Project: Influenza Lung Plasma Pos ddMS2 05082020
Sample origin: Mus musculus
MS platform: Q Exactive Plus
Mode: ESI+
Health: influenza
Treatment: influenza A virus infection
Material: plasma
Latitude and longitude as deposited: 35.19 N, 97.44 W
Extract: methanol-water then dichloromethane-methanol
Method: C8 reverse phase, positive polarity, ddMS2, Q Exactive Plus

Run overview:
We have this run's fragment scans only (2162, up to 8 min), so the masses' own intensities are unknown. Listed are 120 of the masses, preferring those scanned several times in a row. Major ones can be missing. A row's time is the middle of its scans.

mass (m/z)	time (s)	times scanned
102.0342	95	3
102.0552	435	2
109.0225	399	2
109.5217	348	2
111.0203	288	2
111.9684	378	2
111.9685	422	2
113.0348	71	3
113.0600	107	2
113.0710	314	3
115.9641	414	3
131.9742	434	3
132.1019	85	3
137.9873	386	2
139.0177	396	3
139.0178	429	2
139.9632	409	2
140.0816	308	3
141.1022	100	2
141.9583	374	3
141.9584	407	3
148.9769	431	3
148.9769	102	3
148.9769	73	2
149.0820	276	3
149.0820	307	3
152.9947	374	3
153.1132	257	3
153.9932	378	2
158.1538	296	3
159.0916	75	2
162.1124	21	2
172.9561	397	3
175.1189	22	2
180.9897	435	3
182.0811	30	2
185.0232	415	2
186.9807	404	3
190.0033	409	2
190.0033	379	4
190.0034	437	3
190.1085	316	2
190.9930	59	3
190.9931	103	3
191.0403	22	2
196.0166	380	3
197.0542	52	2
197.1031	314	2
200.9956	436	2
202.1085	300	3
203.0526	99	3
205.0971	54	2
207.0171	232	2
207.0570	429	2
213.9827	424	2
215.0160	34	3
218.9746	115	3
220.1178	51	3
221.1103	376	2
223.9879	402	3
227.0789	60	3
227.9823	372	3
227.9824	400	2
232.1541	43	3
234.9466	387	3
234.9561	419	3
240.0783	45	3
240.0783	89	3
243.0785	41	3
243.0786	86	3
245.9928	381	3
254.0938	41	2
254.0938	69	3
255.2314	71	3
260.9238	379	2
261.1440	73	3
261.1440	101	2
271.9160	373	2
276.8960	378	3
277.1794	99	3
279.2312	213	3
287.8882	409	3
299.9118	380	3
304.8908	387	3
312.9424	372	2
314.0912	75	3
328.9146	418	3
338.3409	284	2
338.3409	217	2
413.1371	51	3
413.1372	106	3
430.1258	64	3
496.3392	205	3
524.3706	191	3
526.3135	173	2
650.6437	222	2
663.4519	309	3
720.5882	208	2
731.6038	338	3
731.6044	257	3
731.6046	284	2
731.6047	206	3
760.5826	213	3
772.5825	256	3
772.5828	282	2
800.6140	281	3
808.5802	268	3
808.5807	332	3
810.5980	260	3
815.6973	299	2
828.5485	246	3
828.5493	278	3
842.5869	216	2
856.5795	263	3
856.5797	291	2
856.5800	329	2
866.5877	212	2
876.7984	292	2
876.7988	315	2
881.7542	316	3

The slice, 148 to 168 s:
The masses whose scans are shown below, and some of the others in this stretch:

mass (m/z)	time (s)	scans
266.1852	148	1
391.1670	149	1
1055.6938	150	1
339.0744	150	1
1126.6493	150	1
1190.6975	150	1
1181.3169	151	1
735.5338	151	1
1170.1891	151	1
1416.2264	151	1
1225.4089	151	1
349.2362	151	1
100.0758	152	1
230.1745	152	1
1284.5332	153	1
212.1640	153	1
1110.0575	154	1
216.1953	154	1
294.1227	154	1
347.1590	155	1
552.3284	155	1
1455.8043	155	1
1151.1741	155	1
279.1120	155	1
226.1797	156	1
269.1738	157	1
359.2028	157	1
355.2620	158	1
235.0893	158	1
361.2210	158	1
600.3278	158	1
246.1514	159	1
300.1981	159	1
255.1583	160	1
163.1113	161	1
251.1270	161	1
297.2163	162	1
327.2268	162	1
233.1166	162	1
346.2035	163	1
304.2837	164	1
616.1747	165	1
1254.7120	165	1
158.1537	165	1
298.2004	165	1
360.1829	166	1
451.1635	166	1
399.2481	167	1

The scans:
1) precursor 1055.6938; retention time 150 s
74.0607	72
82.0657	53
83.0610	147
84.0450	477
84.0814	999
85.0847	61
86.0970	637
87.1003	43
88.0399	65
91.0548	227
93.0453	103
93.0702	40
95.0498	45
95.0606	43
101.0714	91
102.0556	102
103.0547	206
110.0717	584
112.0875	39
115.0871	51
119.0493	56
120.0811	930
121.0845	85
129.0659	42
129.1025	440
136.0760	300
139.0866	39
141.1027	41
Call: Small ions: 120.0811 C8H10N+, 115.0871 C5H11N2O+, 110.0717 C5H8N3+, 103.0547 C8H7+, 102.0556 C4H8NO2+, 101.0714 C4H9N2O+, 93.0453 C5H5N2+, 91.0548 C7H7+, 88.0399 C3H6NO2+, 86.0970 C5H12N+, 84.0814 C5H10N+, 84.0450 C4H6NO+, 83.0610 C4H7N2+, 82.0657 C5H8N+, 74.0607 C3H8NO+.

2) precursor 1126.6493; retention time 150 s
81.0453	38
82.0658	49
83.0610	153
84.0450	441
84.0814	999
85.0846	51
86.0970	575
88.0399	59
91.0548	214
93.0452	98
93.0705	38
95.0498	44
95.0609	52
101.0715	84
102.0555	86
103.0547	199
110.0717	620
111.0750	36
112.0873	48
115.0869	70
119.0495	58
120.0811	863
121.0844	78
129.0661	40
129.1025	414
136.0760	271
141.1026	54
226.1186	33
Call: Small ions: 120.0811 C8H10N+, 115.0869 C5H11N2O+, 110.0717 C5H8N3+, 103.0547 C8H7+, 102.0555 C4H8NO2+, 101.0715 C4H9N2O+, 95.0609 C5H7N2+, 93.0452 C5H5N2+, 91.0548 C7H7+, 88.0399 C3H6NO2+, 86.0970 C5H12N+, 84.0814 C5H10N+, 84.0450 C4H6NO+, 83.0610 C4H7N2+.

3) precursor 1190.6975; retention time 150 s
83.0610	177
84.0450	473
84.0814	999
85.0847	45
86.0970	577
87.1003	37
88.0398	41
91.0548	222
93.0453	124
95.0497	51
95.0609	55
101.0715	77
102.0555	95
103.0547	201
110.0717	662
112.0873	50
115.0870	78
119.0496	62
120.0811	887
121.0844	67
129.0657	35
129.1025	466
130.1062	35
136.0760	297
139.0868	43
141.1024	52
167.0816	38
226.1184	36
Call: Small ions: 120.0811 C8H10N+, 115.0870 C5H11N2O+, 112.0873 C5H10N3+, 110.0717 C5H8N3+, 103.0547 C8H7+, 102.0555 C4H8NO2+, 101.0715 C4H9N2O+, 95.0609 C5H7N2+, 95.0497 C6H7O+, 93.0453 C5H5N2+, 91.0548 C7H7+, 86.0970 C5H12N+, 84.0814 C5H10N+, 84.0450 C4H6NO+, 83.0610 C4H7N2+.

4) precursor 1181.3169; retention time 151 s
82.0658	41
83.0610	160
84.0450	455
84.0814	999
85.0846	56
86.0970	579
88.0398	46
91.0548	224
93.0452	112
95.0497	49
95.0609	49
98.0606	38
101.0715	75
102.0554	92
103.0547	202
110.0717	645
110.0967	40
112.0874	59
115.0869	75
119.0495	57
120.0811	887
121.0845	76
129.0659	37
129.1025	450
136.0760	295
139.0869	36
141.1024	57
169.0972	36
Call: Small ions: 120.0811 C8H10N+, 115.0869 C5H11N2O+, 112.0874 C5H10N3+, 110.0717 C5H8N3+, 103.0547 C8H7+, 102.0554 C4H8NO2+, 101.0715 C4H9N2O+, 93.0452 C5H5N2+, 91.0548 C7H7+, 86.0970 C5H12N+, 84.0814 C5H10N+, 84.0450 C4H6NO+, 83.0610 C4H7N2+.

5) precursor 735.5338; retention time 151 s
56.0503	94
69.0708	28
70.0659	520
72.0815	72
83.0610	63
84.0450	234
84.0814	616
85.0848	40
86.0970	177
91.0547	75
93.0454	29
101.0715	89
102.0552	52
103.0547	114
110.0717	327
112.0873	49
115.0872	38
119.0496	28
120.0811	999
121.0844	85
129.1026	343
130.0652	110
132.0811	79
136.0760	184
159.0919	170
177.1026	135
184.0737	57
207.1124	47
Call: Small ions: 159.0919 C10H11N2+, 132.0811 C9H10N+, 130.0652 C9H8N+, 120.0811 C8H10N+, 110.0717 C5H8N3+, 103.0547 C8H7+, 102.0552 C4H8NO2+, 101.0715 C4H9N2O+, 91.0547 C7H7+, 86.0970 C5H12N+, 84.0814 C5H10N+, 84.0450 C4H6NO+, 83.0610 C4H7N2+, 72.0815 C4H10N+, 70.0659 C4H8N+, 56.0503 C3H6N+.

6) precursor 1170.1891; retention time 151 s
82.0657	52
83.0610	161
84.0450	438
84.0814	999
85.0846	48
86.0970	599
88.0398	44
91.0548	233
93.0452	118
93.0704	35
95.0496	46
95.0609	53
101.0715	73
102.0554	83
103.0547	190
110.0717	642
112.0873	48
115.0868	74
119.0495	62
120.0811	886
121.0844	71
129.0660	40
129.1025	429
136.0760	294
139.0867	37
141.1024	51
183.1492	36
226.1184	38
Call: Small ions: 120.0811 C8H10N+, 115.0868 C5H11N2O+, 110.0717 C5H8N3+, 103.0547 C8H7+, 102.0554 C4H8NO2+, 101.0715 C4H9N2O+, 95.0609 C5H7N2+, 93.0452 C5H5N2+, 91.0548 C7H7+, 86.0970 C5H12N+, 84.0814 C5H10N+, 84.0450 C4H6NO+, 83.0610 C4H7N2+, 82.0657 C5H8N+.

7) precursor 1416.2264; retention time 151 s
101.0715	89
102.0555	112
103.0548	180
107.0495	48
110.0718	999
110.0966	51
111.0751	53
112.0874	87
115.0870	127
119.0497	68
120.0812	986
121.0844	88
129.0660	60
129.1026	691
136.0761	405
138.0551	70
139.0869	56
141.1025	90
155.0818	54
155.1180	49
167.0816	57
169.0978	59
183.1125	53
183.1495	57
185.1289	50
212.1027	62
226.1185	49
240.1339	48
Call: Small ions: 129.0660 C5H9N2O2+, 120.0812 C8H10N+, 115.0870 C5H11N2O+, 112.0874 C5H10N3+, 110.0966 C7H12N+, 110.0718 C5H8N3+, 103.0548 C8H7+, 102.0555 C4H8NO2+, 101.0715 C4H9N2O+.

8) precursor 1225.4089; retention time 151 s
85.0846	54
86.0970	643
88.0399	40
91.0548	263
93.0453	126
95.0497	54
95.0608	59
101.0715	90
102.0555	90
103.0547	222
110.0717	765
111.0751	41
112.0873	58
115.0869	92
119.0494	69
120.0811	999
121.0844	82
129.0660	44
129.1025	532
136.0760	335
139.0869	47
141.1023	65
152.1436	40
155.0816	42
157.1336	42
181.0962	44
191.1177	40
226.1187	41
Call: Small ions: 120.0811 C8H10N+, 115.0869 C5H11N2O+, 112.0873 C5H10N3+, 110.0717 C5H8N3+, 103.0547 C8H7+, 102.0555 C4H8NO2+, 101.0715 C4H9N2O+, 95.0608 C5H7N2+, 95.0497 C6H7O+, 93.0453 C5H5N2+, 91.0548 C7H7+, 86.0970 C5H12N+.

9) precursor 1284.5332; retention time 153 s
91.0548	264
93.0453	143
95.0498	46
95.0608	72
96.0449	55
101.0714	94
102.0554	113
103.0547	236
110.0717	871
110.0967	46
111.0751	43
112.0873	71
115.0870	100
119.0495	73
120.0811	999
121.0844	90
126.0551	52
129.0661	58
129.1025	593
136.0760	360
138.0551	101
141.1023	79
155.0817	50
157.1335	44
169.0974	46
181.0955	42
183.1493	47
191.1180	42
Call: Small ions: 129.0661 C5H9N2O2+, 120.0811 C8H10N+, 115.0870 C5H11N2O+, 112.0873 C5H10N3+, 110.0717 C5H8N3+, 103.0547 C8H7+, 102.0554 C4H8NO2+, 101.0714 C4H9N2O+, 96.0449 C5H6NO+, 95.0608 C5H7N2+, 93.0453 C5H5N2+, 91.0548 C7H7+.

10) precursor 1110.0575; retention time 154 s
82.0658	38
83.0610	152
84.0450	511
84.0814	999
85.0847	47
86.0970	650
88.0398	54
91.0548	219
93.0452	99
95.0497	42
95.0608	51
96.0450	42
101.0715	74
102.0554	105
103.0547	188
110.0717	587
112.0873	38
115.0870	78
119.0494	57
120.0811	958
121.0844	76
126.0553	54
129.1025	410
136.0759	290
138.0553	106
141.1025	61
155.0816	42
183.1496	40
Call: Small ions: 120.0811 C8H10N+, 115.0870 C5H11N2O+, 110.0717 C5H8N3+, 103.0547 C8H7+, 102.0554 C4H8NO2+, 101.0715 C4H9N2O+, 95.0608 C5H7N2+, 93.0452 C5H5N2+, 91.0548 C7H7+, 88.0398 C3H6NO2+, 86.0970 C5H12N+, 84.0814 C5H10N+, 84.0450 C4H6NO+, 83.0610 C4H7N2+.

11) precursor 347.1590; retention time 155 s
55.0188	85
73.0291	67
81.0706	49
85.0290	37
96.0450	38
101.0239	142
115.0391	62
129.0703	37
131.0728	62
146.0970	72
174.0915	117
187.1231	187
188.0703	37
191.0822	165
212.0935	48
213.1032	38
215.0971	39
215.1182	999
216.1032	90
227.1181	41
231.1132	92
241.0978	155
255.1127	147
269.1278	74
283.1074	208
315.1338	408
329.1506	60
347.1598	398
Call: The ion is C18H23N2O5+.
Assigned peaks: 347.1598 C18H23N2O5+ (precursor); 329.1506 C18H21N2O4+ (H2O lost); 315.1338 C17H19N2O4+ (CH4O lost); 255.1127 C15H15N2O2+ (C3H8O3 lost); 241.0978 C14H13N2O2+ (C4H10O3 lost); 231.1132 C13H15N2O2+ (C5H8O3 lost); 227.1181 C14H15N2O+ (C4H8O4 lost); 216.1032 C13H14NO2+ (C5H9NO3 lost); 215.1182 C13H15N2O+ (C5H8O4 lost); 212.0935 C10H14NO4+ (C8H9NO lost); 191.0822 C10H11N2O2+ (C8H12O3 lost); 187.1231 C12H15N2+ (C6H8O5 lost); 174.0915 C11H12NO+ (C7H11NO4 lost); 146.0970 C10H12N+; 115.0391 C5H7O3+; 101.0239 C4H5O3+; 81.0706 C6H9+; 73.0291 C3H5O2+; 55.0188 C3H3O+

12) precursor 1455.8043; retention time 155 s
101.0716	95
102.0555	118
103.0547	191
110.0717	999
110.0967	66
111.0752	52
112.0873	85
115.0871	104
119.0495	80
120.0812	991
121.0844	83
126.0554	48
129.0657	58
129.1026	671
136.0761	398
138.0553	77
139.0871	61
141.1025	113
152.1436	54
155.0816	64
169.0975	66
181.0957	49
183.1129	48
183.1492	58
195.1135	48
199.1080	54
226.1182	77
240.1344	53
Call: Small ions: 152.1436 C10H18N+, 139.0871 C7H11N2O+, 129.0657 C5H9N2O2+, 120.0812 C8H10N+, 115.0871 C5H11N2O+, 112.0873 C5H10N3+, 110.0967 C7H12N+, 110.0717 C5H8N3+, 103.0547 C8H7+, 102.0555 C4H8NO2+, 101.0716 C4H9N2O+.

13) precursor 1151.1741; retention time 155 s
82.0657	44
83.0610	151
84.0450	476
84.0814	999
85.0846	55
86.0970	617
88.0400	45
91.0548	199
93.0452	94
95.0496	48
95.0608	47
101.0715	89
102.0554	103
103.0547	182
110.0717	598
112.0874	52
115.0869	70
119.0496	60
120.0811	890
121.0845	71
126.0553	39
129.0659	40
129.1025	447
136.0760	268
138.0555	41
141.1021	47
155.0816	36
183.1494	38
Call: Small ions: 120.0811 C8H10N+, 115.0869 C5H11N2O+, 112.0874 C5H10N3+, 110.0717 C5H8N3+, 103.0547 C8H7+, 102.0554 C4H8NO2+, 101.0715 C4H9N2O+, 93.0452 C5H5N2+, 91.0548 C7H7+, 86.0970 C5H12N+, 84.0814 C5H10N+, 84.0450 C4H6NO+, 83.0610 C4H7N2+.

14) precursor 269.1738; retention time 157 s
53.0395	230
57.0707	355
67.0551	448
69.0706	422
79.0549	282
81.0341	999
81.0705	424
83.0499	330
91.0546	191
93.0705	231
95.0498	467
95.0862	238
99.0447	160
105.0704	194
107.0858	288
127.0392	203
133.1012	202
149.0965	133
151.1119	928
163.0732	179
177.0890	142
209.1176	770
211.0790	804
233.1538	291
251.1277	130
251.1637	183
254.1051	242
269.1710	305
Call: Likely formula C15H24O4 ([M+H]+, ion C15H25O4+).
Assigned peaks: 233.1538 C15H21O2+ (2 H2O lost); 209.1176 C12H17O3+ (C3H8O lost); 151.1119 C10H15O+ (C5H10O3 lost); 149.0965 C10H13O+ (C5H12O3 lost); 133.1012 C10H13+ (C5H12O4 lost); 127.0392 C6H7O3+ (C9H18O lost); 107.0858 C8H11+ (C7H14O4 lost); 105.0704 C8H9+ (C7H16O4 lost); 99.0447 C5H7O2+ (C10H18O2 lost); 95.0862 C7H11+ (C8H14O4 lost); 95.0498 C6H7O+ (C9H18O3 lost); 93.0705 C7H9+ (C8H16O4 lost); 91.0546 C7H7+ (C8H18O4 lost); 83.0499 C5H7O+ (C10H18O3 lost); 81.0705 C6H9+ (C9H16O4 lost); 81.0341 C5H5O+ (C10H20O3 lost); 79.0549 C6H7+ (C9H18O4 lost); 69.0706 C5H9+; 67.0551 C5H7+; 57.0707 C4H9+; 53.0395 C4H5+

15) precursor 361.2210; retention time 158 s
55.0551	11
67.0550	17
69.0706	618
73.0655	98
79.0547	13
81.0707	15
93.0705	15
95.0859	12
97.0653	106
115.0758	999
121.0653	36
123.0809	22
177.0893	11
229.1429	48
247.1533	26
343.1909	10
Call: Likely formula C18H32O7 ([M+H]+, ion C18H33O7+).
Assigned peaks: 115.0758 C6H11O2+; 97.0653 C6H9O+; 73.0655 C4H9O+; 69.0706 C5H9+
Structure candidates for C18H32O7 [M+H]+, most likely first: 6-[6-(6-hydroxyhexanoyloxy)hexanoyloxy]hexanoic acid, O=C(O)CCCCCOC(=O)CCCCCOC(=O)CCCCCO, p=16%; CCCC(O)CC(=O)OC(CCC)CC(=O)OC(CCC)CC(=O)O (in silico), p=5%; other, p=79%

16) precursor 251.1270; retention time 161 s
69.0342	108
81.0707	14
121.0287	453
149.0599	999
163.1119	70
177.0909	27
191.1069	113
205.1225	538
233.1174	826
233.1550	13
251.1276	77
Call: Likely formula C14H18O4 ([M+H]+, ion C14H19O4+). Likely class: Organooxygen compounds.
Assigned peaks: 251.1276 C14H19O4+ (precursor); 233.1174 C14H17O3+ (H2O lost); 205.1225 C13H17O2+ (CH2O2 lost); 191.1069 C12H15O2+ (C2H4O2 lost); 163.1119 C11H15O+ (C3H4O3 lost); 149.0599 C9H9O2+ (C5H10O2 lost); 121.0287 C7H5O2+ (C7H14O2 lost); 69.0342 C4H5O+ (C10H14O3 lost)
Structure candidates for C14H18O4 [M+H]+, most likely first: 5-(4-ethoxyphenyl)-3-methyl-5-oxopentanoic acid, CCOc1ccc(C(=O)CC(C)CC(=O)O)cc1, p=22%; 6-(4-ethoxyphenyl)-6-oxohexanoic acid, CCOc1ccc(C(=O)CCCCC(=O)O)cc1, p=17%; other, p=61%

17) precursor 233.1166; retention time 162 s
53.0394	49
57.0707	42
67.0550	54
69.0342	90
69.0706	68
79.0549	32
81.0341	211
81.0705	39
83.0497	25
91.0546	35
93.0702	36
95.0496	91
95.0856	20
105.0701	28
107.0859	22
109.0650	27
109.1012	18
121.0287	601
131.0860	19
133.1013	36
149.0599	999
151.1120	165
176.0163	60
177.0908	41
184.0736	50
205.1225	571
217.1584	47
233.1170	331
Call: Appears at about the same time as scan 16, and together they fit one molecule, C14H18O4, as [M+H]+ there and [M+H-H2O]+ here. The ion is then C14H17O3+.
Assigned peaks: 233.1170 C14H17O3+ (precursor); 205.1225 C13H17O2+ (CO lost); 177.0908 C11H13O2+ (C3H4O lost); 151.1120 C10H15O+ (C4H2O2 lost); 149.0599 C9H9O2+ (C5H8O lost); 121.0287 C7H5O2+ (C7H12O lost); 95.0496 C6H7O+ (C8H10O2 lost); 81.0341 C5H5O+ (C9H12O2 lost); 69.0706 C5H9+ (C9H8O3 lost); 69.0342 C4H5O+ (C10H12O2 lost); 67.0550 C5H7+ (C9H10O3 lost); 57.0707 C4H9+ (C10H8O3 lost); 53.0394 C4H5+ (C10H12O3 lost)

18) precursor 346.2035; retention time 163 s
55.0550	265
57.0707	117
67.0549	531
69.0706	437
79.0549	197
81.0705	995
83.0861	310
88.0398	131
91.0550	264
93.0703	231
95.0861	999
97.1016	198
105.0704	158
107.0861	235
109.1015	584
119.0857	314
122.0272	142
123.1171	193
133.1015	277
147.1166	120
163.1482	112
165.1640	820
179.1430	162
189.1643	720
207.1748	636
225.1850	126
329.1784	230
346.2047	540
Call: The ion is C17H32NO4S+.
Assigned peaks: 346.2047 C17H32NO4S+ (precursor); 329.1784 C17H29O4S+ (NH3 lost); 225.1850 C14H25O2+ (C3H7NO2S lost); 207.1748 C14H23O+ (C3H9NO3S lost); 189.1643 C14H21+; 179.1430 C12H19O+ (C5H13NO3S lost); 165.1640 C12H21+ (C5H11NO4S lost); 163.1482 C12H19+ (C5H13NO4S lost); 147.1166 C11H15+; 133.1015 C10H13+; 123.1171 C9H15+; 122.0272 C3H8NO2S+; 119.0857 C9H11+; 109.1015 C8H13+; 107.0861 C8H11+; 105.0704 C8H9+; 97.1016 C7H13+; 95.0861 C7H11+; 93.0703 C7H9+; 91.0550 C7H7+; 88.0398 C3H6NO2+; 83.0861 C6H11+; 81.0705 C6H9+; 79.0549 C6H7+; 69.0706 C5H9+; 67.0549 C5H7+; 57.0707 C4H9+; 55.0550 C4H7+

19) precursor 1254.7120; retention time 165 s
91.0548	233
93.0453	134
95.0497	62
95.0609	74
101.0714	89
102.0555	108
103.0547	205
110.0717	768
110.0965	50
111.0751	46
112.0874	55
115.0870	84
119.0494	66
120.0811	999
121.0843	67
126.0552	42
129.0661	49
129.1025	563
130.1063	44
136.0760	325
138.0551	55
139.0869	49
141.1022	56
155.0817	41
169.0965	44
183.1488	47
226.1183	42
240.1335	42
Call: Small ions: 120.0811 C8H10N+, 115.0870 C5H11N2O+, 112.0874 C5H10N3+, 110.0717 C5H8N3+, 103.0547 C8H7+, 102.0555 C4H8NO2+, 101.0714 C4H9N2O+, 95.0609 C5H7N2+, 95.0497 C6H7O+, 93.0453 C5H5N2+, 91.0548 C7H7+.

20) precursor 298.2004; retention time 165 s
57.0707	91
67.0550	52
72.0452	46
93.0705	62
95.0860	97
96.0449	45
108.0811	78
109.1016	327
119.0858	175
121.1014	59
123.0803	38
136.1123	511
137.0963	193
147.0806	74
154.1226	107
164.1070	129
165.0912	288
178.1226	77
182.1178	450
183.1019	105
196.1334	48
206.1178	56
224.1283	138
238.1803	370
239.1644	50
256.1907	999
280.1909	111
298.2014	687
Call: The ion is C16H28NO4+.
Assigned peaks: 298.2014 C16H28NO4+ (precursor); 280.1909 C16H26NO3+ (H2O lost); 256.1907 C14H26NO3+ (C2H2O lost); 239.1644 C14H23O3+ (C2H5NO lost); 238.1803 C14H24NO2+ (C2H4O2 lost); 224.1283 C12H18NO3+ (C4H10O lost); 196.1334 C11H18NO2+ (C5H10O2 lost); 183.1019 C10H15O3+ (C6H13NO lost); 182.1178 C10H16NO2+ (C6H12O2 lost); 178.1226 C11H16NO+ (C5H12O3 lost); 165.0912 C10H13O2+ (C6H15NO2 lost); 164.1070 C10H14NO+ (C6H14O3 lost); 154.1226 C9H16NO+ (C7H12O3 lost); 147.0806 C10H11O+; 137.0963 C9H13O+ (C7H15NO3 lost); 136.1123 C9H14N+ (C7H14O4 lost); 121.1014 C9H13+ (C7H15NO4 lost); 119.0858 C9H11+ (C7H17NO4 lost); 109.1016 C8H13+ (C8H15NO4 lost); 108.0811 C7H10N+ (C9H18O4 lost); 96.0449 C5H6NO+; 95.0860 C7H11+; 93.0705 C7H9+; 72.0452 C3H6NO+; 67.0550 C5H7+; 57.0707 C4H9+

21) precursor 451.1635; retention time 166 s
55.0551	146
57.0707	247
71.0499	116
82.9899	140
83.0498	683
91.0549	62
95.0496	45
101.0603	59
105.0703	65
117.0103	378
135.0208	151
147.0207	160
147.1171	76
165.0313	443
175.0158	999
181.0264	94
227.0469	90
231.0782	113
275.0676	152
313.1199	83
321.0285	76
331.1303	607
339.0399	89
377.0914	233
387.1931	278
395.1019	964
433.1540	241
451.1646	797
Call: Tentative composition C19H33O8P2+.
Assigned peaks: 451.1646 C19H33O8P2+ (precursor); 433.1540 C19H31O7P2+ (H2O lost); 395.1019 C15H25O8P2+ (C4H8 lost); 377.0914 C15H23O7P2+ (C4H10O lost); 339.0399 C11H17O8P2+ (C8H16 lost); 313.1199 C15H22O5P+ (C4H11O3P lost); 231.0782 C10H16O4P+; 227.0469 C10H12O4P+; 181.0264 C5H10O5P+; 175.0158 C6H8O4P+; 165.0313 C5H10O4P+; 147.1171 C11H15+; 147.0207 C5H8O3P+; 135.0208 C4H8O3P+; 105.0703 C8H9+; 101.0603 C5H9O2+; 95.0496 C6H7O+; 91.0549 C7H7+; 83.0498 C5H7O+; 82.9899 H4O3P+; 71.0499 C4H7O+; 57.0707 C4H9+; 55.0551 C4H7+

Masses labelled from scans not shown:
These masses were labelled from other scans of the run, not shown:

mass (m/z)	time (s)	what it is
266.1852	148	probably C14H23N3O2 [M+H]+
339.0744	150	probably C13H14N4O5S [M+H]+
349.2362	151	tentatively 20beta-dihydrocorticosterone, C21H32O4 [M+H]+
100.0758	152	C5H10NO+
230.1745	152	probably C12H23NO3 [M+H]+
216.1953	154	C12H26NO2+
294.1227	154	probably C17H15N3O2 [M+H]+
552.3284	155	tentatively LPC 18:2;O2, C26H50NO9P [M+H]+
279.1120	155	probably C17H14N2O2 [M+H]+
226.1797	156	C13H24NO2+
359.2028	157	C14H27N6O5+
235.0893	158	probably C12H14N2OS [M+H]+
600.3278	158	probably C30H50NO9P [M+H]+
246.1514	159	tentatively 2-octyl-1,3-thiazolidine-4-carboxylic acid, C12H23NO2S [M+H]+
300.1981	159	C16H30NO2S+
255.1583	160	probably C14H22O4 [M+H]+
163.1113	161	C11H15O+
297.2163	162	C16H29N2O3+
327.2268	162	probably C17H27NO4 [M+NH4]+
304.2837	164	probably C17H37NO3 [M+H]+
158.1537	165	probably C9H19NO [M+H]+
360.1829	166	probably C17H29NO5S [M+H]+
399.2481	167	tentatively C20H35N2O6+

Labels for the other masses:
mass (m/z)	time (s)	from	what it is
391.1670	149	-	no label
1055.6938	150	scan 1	no label
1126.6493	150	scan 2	no label
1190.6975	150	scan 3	no label
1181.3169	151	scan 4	no label
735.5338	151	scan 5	no label
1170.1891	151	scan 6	no label
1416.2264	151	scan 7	no label
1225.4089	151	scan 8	no label
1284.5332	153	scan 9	no label
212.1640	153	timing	probably [M+H-H2O]+ of the molecule that gives 230.1745 (C12H23NO3)
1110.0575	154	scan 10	no label
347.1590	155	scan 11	C18H23N2O5+
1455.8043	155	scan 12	no label
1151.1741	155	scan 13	no label
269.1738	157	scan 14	probably C15H24O4 [M+H]+
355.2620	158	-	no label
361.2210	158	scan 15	probably C18H32O7 [M+H]+
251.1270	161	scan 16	probably C14H18O4 [M+H]+
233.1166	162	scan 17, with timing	probably [M+H-H2O]+ of the molecule that gives 251.1270 (C14H18O4)
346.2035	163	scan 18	C17H32NO4S+
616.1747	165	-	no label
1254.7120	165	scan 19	no label
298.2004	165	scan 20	C16H28NO4+
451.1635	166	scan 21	tentatively C19H33O8P2+

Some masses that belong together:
- At 152 s, 2 masses probably come from one molecule, C12H23NO3: 230.1745 [M+H]+ and 212.1640 [M+H-H2O]+.
- At 161 s, 2 masses probably come from one molecule, C14H18O4: 251.1270 [M+H]+ and 233.1166 [M+H-H2O]+.